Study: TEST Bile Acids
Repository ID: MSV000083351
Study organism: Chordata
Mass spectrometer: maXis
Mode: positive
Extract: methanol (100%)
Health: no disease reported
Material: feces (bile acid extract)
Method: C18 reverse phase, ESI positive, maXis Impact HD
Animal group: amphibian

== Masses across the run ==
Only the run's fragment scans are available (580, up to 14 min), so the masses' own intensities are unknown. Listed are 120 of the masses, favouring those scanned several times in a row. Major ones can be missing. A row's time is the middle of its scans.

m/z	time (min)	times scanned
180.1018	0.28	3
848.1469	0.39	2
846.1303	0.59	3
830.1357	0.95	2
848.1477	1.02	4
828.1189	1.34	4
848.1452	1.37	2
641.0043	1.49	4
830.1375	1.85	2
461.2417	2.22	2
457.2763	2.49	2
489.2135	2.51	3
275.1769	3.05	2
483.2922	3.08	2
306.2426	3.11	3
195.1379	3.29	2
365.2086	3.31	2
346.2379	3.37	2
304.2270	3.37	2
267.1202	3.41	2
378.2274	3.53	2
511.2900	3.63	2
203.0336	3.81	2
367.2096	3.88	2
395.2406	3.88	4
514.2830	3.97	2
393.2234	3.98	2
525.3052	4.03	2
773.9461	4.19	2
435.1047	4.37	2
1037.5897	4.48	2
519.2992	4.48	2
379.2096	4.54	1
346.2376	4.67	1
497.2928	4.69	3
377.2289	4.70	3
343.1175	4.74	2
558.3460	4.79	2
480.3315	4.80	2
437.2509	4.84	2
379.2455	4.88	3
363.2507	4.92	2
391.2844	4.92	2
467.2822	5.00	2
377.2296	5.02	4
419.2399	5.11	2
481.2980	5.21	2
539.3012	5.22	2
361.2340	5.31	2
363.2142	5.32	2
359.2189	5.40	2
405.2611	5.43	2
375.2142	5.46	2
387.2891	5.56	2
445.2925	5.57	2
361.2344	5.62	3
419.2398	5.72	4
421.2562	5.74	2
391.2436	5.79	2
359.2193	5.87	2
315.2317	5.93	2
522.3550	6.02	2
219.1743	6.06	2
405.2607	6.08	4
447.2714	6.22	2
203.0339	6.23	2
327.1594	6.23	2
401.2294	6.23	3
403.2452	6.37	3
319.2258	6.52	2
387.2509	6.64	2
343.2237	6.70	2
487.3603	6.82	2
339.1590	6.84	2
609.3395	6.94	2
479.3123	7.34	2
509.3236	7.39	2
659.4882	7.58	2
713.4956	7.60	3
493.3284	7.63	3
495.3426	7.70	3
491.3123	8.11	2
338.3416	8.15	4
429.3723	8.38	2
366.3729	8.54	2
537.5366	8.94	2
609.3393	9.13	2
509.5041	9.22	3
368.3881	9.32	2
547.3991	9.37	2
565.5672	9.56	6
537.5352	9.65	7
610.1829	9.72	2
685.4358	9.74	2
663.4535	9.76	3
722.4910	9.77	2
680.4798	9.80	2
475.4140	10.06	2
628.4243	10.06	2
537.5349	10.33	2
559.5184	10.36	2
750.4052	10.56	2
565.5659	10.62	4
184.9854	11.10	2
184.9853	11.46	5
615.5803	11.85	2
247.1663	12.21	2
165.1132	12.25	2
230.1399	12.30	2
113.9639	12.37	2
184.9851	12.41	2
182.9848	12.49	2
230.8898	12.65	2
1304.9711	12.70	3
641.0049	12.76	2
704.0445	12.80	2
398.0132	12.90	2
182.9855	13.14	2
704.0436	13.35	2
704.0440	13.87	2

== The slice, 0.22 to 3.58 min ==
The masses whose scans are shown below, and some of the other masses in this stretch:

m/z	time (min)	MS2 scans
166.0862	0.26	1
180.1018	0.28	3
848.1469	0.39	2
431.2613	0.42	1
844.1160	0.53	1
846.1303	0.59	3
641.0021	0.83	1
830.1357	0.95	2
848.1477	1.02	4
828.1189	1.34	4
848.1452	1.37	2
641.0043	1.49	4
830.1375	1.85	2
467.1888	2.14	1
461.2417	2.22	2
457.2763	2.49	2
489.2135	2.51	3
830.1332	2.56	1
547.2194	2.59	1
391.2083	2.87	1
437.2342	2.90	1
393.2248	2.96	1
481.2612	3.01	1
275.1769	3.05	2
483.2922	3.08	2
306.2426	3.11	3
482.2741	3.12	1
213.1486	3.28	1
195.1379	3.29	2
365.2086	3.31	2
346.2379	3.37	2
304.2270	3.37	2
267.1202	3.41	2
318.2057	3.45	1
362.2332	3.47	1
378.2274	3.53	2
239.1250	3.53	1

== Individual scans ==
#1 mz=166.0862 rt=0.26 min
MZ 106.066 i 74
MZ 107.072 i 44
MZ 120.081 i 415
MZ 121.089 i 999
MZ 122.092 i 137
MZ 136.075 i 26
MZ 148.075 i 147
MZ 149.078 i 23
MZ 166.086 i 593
[M+H]+ of C9H11NO2, probably Phenylalanine, NC(Cc1ccccc1)C(=O)O. Estimated probability 0.86.
Ranked candidates for C9H11NO2 [M+H]+:
- Phenylalanine, NC(Cc1ccccc1)C(=O)O: 0.86
- something else: 0.14
Peak formulas, by exact mass:
- 106.066: C7H8N+ loss of C2H4O2
- 120.081: C8H10N+ phenylalanine immonium
- 121.089: C8H11N+•
- 148.075: C9H10NO+ loss of H2O
- 166.086: C9H12NO2+ (precursor)

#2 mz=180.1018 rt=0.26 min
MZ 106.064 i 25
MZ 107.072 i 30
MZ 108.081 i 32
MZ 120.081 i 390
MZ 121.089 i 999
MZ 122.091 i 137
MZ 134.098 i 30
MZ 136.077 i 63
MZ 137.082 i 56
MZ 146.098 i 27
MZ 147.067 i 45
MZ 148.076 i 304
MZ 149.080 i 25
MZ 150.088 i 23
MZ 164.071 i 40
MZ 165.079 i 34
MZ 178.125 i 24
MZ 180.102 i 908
C10H14NO2+; most likely C10H13NO2 as [M+H]+. No structure assigned. Estimated probability 0.92.
Peak formulas, by exact mass:
- 120.081: C8H10N+ loss of C2H4O2
- 121.089: C8H11N+•
- 136.077: C8H10NO+ loss of C2H4O
- 148.076: C9H10NO+ loss of CH4O
- 180.102: C10H14NO2+ (precursor)

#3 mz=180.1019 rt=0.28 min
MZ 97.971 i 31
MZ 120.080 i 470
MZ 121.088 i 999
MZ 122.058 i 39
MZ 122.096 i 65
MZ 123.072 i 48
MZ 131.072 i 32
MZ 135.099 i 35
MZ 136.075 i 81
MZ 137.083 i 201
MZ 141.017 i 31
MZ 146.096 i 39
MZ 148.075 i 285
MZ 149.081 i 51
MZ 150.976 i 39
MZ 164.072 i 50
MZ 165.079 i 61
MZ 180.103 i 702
C10H14NO2+; most likely C10H13NO2 as [M+H]+. No structure assigned. Estimated probability 0.98.
Ranked candidates for C10H13NO2 [M+H]+:
- methyl 4-(dimethylamino)benzoate, COC(=O)c1ccc(N(C)C)cc1: 0.08
- C=NC1=CC(=CCC(=O)OC)CC1: 0.06
- something else: 0.86
Peak formulas, by exact mass:
- 120.080: C8H10N+ loss of C2H4O2
- 121.088: C8H11N+•
- 122.096: C8H12N+ loss of C2H2O2
- 137.083: C8H11NO+•
- 148.075: C9H10NO+ loss of CH4O
- 180.103: C10H14NO2+ (precursor)

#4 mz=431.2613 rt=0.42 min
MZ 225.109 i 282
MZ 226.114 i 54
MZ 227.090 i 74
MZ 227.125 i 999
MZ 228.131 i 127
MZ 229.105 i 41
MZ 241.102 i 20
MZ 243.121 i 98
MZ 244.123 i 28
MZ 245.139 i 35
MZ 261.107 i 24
Ion formula C20H40NaO8+; adduct and structure open. Estimated probability 0.91.
Peak formulas, by exact mass:
- 225.109: C10H18NaO4+
- 227.090: C11H15O5+
- 227.125: C10H20NaO4+
- 229.105: C9H18NaO5+
- 243.121: C10H20NaO5+ loss of C10H20O3

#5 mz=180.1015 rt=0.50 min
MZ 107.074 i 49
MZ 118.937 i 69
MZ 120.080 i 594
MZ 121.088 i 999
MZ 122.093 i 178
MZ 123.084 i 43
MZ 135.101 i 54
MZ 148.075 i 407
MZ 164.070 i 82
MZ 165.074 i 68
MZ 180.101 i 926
C10H14NO2+; most likely C10H13NO2 as [M+H]+. No structure assigned. Estimated probability 0.90.
Peak formulas, by exact mass:
- 120.080: C8H10N+ loss of C2H4O2
- 121.088: C8H11N+•
- 164.070: C9H10NO2+ loss of CH4
- 180.101: C10H14NO2+ (precursor)

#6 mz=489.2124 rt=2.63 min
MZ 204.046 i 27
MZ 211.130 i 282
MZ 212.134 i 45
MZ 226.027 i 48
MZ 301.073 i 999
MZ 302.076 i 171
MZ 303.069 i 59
Formula: undetermined. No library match.

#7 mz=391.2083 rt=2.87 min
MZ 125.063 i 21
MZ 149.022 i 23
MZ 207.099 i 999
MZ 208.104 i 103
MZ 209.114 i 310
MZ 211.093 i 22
Best ion formula, uncertain: C20H32NaO6+. Estimated probability 0.56.
Peak formulas, by exact mass:
- 207.099: C10H16NaO3+ loss of C10H16O3

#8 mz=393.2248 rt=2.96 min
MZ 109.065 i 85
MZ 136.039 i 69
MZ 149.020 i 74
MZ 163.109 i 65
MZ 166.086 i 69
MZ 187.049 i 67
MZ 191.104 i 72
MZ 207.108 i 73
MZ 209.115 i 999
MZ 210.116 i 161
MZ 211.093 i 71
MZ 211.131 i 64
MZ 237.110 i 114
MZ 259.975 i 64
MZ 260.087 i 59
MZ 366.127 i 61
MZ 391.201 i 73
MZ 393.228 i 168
Ion formula C20H34NaO6+; adduct and structure open. Estimated probability 0.91.
Peak formulas, by exact mass:
- 109.065: C7H9O+
- 163.109: C9H16NaO+
- 191.104: C10H16NaO2+
- 209.115: C10H18NaO3+ loss of C10H16O3
- 211.131: C10H20NaO3+ loss of C10H14O3
- 237.110: C11H18NaO4+ loss of C9H16O2
- 393.228: C20H34NaO6+ (precursor)

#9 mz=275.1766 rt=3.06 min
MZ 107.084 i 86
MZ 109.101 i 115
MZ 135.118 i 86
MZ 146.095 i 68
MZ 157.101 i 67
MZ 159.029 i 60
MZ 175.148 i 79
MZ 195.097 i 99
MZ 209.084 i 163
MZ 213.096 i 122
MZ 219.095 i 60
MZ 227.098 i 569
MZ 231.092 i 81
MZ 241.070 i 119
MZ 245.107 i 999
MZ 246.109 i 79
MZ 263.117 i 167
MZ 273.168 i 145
By mass alone: 157.101 C12H13+, 109.101 C8H13+. Formula: undetermined. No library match.

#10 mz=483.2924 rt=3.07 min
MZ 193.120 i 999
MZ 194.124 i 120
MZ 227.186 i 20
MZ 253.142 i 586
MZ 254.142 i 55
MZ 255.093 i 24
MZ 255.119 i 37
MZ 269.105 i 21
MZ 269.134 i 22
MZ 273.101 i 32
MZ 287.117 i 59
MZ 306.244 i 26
Best ion formula, uncertain: C24H44NaO8+. Estimated probability 0.75.
Peak formulas, by exact mass:
- 193.120: C10H18NaO2+
- 253.142: C12H22NaO4+

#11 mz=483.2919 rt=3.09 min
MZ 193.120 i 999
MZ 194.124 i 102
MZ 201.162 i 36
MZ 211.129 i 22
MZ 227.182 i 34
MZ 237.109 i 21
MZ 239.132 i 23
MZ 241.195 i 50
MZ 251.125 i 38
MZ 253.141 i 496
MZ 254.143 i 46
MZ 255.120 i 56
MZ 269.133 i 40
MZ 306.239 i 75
Best ion formula, uncertain: C24H44NaO8+. Estimated probability 0.75.
Peak formulas, by exact mass:
- 193.120: C10H18NaO2+
- 241.195: C18H25+
- 253.141: C12H22NaO4+
- 255.120: C11H20NaO5+

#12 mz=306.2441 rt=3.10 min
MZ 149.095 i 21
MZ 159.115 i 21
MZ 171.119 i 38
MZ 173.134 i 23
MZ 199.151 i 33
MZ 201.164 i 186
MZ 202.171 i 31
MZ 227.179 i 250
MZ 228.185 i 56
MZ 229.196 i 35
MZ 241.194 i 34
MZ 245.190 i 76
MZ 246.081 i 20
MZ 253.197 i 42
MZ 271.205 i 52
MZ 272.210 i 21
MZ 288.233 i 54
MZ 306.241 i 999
Ion formula C19H32NO2+; adduct and structure open. Estimated probability 0.98.
Peak formulas, by exact mass:
- 201.164: C15H21+ loss of C4H11NO2
- 202.171: C15H22+•
- 227.179: C17H23+
- 229.196: C17H25+ loss of C2H7NO2
- 241.194: C18H25+
- 245.190: C17H25O+ loss of C2H7NO
- 271.205: C19H27O+ loss of H2O + NH3
- 288.233: C19H30NO+ loss of H2O
- 306.241: C19H32NO2+ (precursor)

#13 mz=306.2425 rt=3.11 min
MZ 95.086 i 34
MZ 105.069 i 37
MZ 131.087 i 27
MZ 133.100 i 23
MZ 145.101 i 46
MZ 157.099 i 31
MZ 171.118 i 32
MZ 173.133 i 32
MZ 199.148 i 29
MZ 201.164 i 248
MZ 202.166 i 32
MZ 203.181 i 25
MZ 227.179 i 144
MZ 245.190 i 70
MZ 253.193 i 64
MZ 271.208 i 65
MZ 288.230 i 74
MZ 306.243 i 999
Candidate ion formulas, none certain: C19H32NO2+, score 0.84. Top candidate: [M+H]+ of C19H31NO2. Under C19H32NO2+: assigned product ions: 245.190 C17H25O+, 227.179 C17H23+, 201.164 C15H21+, 145.101 C11H13+, 133.100 C10H13+, 105.069 C8H9+, 95.086 C7H11+. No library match.

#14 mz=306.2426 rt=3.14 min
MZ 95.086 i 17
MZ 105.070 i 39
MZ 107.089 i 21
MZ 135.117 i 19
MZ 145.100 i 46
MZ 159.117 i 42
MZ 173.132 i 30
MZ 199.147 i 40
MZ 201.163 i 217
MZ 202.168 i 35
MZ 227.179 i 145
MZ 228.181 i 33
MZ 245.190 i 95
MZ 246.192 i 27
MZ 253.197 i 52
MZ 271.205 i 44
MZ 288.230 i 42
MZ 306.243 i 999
Ion formula C19H32NO2+; adduct and structure open. Estimated probability 0.98.
Peak formulas, by exact mass:
- 95.086: C7H11+
- 105.070: C8H9+
- 135.117: C10H15+ loss of C9H17NO2
- 145.100: C11H13+ loss of C8H19NO2
- 159.117: C12H15+ loss of C7H17NO2
- 173.132: C13H17+ loss of C6H15NO2
- 201.163: C15H21+ loss of C4H11NO2
- 227.179: C17H23+
- 245.190: C17H25O+ loss of C2H7NO
- 271.205: C19H27O+ loss of H2O + NH3
- 306.243: C19H32NO2+ (precursor)

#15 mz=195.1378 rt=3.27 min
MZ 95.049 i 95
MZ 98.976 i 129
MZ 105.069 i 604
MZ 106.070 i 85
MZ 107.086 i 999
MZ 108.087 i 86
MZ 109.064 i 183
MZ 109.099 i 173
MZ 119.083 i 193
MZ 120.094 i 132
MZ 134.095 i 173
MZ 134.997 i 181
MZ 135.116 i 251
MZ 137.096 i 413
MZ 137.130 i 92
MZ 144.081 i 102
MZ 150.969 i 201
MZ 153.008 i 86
Ion formula C12H19O2+; adduct and structure open. Another ion of the same compound would help confirm this. Estimated probability 0.97.
Peak formulas, by exact mass:
- 95.049: C6H7O+ loss of C6H12O
- 105.069: C8H9+ loss of C4H10O2
- 107.086: C8H11+ loss of C4H8O2
- 109.064: C7H9O+ loss of C5H10O
- 120.094: C9H12+•
- 135.116: C10H15+ loss of C2H4O2
- 137.096: C9H13O+ loss of C3H6O

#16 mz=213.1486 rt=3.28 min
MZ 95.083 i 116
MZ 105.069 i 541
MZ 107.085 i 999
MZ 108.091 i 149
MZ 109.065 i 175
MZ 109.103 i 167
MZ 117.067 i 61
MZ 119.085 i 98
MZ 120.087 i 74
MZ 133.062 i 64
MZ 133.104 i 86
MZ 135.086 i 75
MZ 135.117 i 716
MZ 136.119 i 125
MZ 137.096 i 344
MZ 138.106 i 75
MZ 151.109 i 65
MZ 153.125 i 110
Ion formula C12H21O3+; adduct and structure open. Estimated probability 0.99.
Peak formulas, by exact mass:
- 105.069: C8H9+
- 107.085: C8H11+ loss of C4H10O3
- 109.065: C7H9O+ loss of C5H12O2
- 119.085: C9H11+
- 135.117: C10H15+ loss of C2H6O3
- 137.096: C9H13O+ loss of C3H8O2

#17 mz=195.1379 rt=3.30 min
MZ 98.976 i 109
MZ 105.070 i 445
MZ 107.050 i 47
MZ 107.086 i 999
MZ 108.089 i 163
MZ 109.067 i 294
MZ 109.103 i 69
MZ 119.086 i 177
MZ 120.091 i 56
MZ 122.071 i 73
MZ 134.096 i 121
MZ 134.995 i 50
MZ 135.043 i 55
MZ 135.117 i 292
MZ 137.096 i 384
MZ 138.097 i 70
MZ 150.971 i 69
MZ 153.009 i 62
C12H19O2+; most likely C12H18O2 as [M+H]+. No structure assigned. Estimated probability 0.89.
Ranked candidates for C12H18O2 [M+H]+:
- C=C(C)C1CC=C(C)C(OC(C)=O)C1: 0.22
- Myrtenyl acetate, CC(=O)OCC1=CCC2CC1C2(C)C: 0.19
- (2,6-dimethyl-6-bicyclo[3.1.1]hept-2-enyl)methyl acetate, CC(=O)OCC1(C)C2CC=C(C)C1C2: 0.03
- something else: 0.56
Peak formulas, by exact mass:
- 105.070: C8H9+ loss of C4H10O2
- 107.050: C7H7O+ loss of C5H12O
- 107.086: C8H11+ loss of C4H8O2
- 119.086: C9H11+ loss of C3H8O2
- 135.117: C10H15+ loss of C2H4O2
- 137.096: C9H13O+ loss of C3H6O

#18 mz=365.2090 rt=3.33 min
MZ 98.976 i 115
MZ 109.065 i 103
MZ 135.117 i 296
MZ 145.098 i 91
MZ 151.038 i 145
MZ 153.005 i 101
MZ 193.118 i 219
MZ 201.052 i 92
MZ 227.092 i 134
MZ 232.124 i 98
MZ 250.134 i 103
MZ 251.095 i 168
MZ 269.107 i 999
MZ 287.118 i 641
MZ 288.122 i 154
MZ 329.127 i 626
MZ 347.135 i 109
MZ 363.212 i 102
By mass alone: 151.038 C8H7O3+, 135.117 C10H15+, 109.065 C7H9O+. Formula: undetermined. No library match.

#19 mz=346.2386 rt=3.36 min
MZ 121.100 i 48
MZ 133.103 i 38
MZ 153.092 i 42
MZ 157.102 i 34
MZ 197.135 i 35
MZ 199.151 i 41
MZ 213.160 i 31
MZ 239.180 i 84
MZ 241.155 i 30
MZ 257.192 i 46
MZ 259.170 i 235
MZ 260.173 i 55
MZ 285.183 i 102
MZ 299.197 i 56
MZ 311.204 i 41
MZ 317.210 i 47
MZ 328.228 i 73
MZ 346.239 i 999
Losses from the precursor: H2O to 328.228. Formula: undetermined. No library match.

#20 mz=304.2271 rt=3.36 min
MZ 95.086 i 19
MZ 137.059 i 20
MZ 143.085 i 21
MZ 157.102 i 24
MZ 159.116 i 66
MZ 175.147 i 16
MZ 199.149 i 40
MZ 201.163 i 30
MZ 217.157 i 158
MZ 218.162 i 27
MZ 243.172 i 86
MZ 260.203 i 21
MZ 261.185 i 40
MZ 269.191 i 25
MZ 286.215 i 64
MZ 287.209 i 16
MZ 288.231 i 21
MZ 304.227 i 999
Ion formula C19H30NO2+; adduct and structure open. Estimated probability 0.99.
Peak formulas, by exact mass:
- 95.086: C7H11+
- 137.059: C8H9O2+ loss of C11H21N
- 143.085: C11H11+ loss of C8H19NO2
- 157.102: C12H13+ loss of C7H17NO2
- 159.116: C12H15+ loss of C7H15NO2
- 199.149: C15H19+ loss of C4H11NO2
- 201.163: C15H21+ loss of C4H9NO2
- 261.185: C17H25O2+ loss of C2H5N
- 269.191: C19H25O+ loss of H2O + NH3
- 286.215: C19H28NO+ loss of H2O
- 304.227: C19H30NO2+ (precursor)

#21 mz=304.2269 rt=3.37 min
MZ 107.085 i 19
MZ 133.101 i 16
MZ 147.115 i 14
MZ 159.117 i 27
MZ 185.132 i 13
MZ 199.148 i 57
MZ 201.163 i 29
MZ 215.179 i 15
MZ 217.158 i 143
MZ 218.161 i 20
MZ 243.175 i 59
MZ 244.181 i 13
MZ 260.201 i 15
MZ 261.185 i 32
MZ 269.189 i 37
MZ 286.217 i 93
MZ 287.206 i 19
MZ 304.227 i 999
Ion formula C19H30NO2+; adduct and structure open. Estimated probability 0.99.
Peak formulas, by exact mass:
- 107.085: C8H11+ loss of C11H19NO2
- 133.101: C10H13+ loss of C9H17NO2
- 159.117: C12H15+ loss of C7H15NO2
- 185.132: C14H17+ loss of C5H13NO2
- 199.148: C15H19+ loss of C4H11NO2
- 201.163: C15H21+ loss of C4H9NO2
- 215.179: C16H23+ loss of C3H7NO2
- 217.158: C15H21O+ loss of C4H9NO
- 243.175: C17H23O+ loss of C2H7NO
- 260.201: C17H26NO+ loss of C2H4O
- 261.185: C17H25O2+ loss of C2H5N
- 269.189: C19H25O+ loss of H2O + NH3
- 286.217: C19H28NO+ loss of H2O
- 304.227: C19H30NO2+ (precursor)

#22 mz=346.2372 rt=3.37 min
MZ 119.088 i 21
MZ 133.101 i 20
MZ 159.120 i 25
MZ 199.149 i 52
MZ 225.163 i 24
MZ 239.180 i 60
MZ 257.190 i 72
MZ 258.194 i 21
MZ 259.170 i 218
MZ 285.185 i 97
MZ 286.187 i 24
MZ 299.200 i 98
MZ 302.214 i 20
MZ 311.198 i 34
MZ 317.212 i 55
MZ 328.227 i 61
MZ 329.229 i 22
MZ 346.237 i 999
C21H32NO3+; most likely C21H31NO3 as [M+H]+. No structure assigned. Estimated probability 0.71.
Peak formulas, by exact mass:
- 133.101: C10H13+
- 199.149: C15H19+ loss of C6H13NO3
- 225.163: C17H21+ loss of C4H11NO3
- 239.180: C18H23+ loss of C3H9NO3
- 257.190: C18H25O+ loss of C3H7NO2
- 285.185: C19H25O2+ loss of C2H7NO
- 299.200: C20H27O2+ loss of CH5NO
- 328.227: C21H30NO2+ loss of H2O
- 346.237: C21H32NO3+ (precursor)

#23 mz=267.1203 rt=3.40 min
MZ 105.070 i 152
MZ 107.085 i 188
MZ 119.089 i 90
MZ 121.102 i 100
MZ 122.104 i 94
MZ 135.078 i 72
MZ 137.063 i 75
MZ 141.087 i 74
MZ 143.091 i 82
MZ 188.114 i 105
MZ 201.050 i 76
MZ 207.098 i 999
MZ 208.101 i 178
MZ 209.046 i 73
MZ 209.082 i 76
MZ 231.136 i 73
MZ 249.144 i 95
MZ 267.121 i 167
Best ion formula, uncertain: C12H20NaO5+. Estimated probability 0.80.
Peak formulas, by exact mass:
- 105.070: C8H9+
- 107.085: C8H11+ loss of C4H9NaO5
- 135.078: C7H12NaO+ loss of C5H8O4
- 207.098: C10H16NaO3+ loss of C2H4O2
- 267.121: C12H20NaO5+ (precursor)

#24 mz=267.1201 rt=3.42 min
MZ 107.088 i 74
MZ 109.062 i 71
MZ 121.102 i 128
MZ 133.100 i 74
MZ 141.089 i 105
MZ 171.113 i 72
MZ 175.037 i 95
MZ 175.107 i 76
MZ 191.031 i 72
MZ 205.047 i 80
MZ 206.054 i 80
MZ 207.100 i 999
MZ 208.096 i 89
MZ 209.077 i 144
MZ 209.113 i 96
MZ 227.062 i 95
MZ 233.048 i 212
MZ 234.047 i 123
Best ion formula, uncertain: C12H20NaO5+. Estimated probability 0.56.
Peak formulas, by exact mass:
- 109.062: C5H10NaO+ loss of C7H10O4
- 141.089: C6H14NaO2+ loss of C6H6O3
- 207.100: C10H16NaO3+ loss of C2H4O2

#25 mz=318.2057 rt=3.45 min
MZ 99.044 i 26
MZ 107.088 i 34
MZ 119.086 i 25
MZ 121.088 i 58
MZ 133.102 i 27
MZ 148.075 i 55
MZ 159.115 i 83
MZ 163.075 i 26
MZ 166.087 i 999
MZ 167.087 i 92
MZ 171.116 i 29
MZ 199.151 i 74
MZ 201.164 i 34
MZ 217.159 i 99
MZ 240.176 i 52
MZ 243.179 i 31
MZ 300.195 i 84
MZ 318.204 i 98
Ion formula C19H28NO3+; adduct and structure open. Estimated probability 0.98.
Peak formulas, by exact mass:
- 148.075: C9H10NO+ loss of C10H18O2
- 166.087: C9H12NO2+ loss of C10H16O
- 217.159: C15H21O+ loss of C4H7NO2
- 300.195: C19H26NO2+ loss of H2O
- 318.204: C19H28NO3+ (precursor)

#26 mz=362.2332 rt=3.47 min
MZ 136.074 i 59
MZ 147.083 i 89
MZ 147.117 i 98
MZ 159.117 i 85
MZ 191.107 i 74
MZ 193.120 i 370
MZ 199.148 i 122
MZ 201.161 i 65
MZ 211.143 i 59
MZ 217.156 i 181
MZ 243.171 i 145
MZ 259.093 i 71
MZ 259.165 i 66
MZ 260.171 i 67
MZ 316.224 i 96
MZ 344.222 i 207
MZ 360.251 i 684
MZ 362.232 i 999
Losses from the precursor: H2O to 344.222. Formula: undetermined. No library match.

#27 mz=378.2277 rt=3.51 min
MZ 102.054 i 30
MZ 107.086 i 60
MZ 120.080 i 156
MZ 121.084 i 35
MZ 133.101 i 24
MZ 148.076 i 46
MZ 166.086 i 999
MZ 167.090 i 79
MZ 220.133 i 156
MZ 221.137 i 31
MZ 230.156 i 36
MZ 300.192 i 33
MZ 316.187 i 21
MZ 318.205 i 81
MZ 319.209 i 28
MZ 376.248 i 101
C21H32NO5+; most likely C21H31NO5 as [M+H]+. No structure assigned. Estimated probability 0.87. Likely class: Carboxylic acids and derivatives.
Ranked candidates for C21H31NO5 [M+H]+:
- O=C(O)CCCCCCCCCCC(=O)NC(Cc1ccccc1)C(=O)O (in silico): 0.21
- something else: 0.79
Peak formulas, by exact mass:
- 107.086: C8H11+
- 120.080: C8H10N+
- 148.076: C9H10NO+
- 166.086: C9H12NO2+
- 220.133: C13H18NO2+ loss of C8H14O3
- 318.205: C19H28NO3+ loss of C2H4O2

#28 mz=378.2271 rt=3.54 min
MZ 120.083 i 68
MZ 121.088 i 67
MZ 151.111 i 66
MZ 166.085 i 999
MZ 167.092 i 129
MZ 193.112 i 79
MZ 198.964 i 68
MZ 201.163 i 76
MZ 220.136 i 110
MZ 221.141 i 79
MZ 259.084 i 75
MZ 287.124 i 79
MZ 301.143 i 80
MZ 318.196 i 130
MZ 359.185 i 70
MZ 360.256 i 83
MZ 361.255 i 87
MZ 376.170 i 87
Best ion formula, uncertain: C21H32NO5+.

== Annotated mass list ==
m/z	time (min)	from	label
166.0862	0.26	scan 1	likely Phenylalanine, C9H11NO2 [M+H]+
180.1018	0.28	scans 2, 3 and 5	probably C10H13NO2 [M+H]+
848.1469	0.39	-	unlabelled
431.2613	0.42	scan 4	C20H40NaO8+
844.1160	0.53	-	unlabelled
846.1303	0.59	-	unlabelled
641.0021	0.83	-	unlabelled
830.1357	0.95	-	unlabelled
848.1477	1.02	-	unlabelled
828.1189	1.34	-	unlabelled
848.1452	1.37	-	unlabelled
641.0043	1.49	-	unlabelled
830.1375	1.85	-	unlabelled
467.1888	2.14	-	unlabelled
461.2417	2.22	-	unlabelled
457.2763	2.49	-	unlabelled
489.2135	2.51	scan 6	unlabelled
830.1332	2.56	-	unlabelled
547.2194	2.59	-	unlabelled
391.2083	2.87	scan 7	tentatively C20H32NaO6+
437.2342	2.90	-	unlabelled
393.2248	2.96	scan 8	C20H34NaO6+
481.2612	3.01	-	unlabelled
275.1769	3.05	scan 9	unlabelled
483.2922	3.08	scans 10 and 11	tentatively C24H44NaO8+
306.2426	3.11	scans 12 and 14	C19H32NO2+
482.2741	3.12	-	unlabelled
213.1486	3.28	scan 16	C12H21O3+
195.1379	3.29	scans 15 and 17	probably C12H18O2 [M+H]+
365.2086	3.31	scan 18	unlabelled
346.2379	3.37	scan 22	probably C21H31NO3 [M+H]+
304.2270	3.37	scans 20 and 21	C19H30NO2+
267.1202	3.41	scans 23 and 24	tentatively C12H20NaO5+
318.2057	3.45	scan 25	C19H28NO3+
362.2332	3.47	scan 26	unlabelled
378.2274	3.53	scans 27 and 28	probably C21H31NO5 [M+H]+
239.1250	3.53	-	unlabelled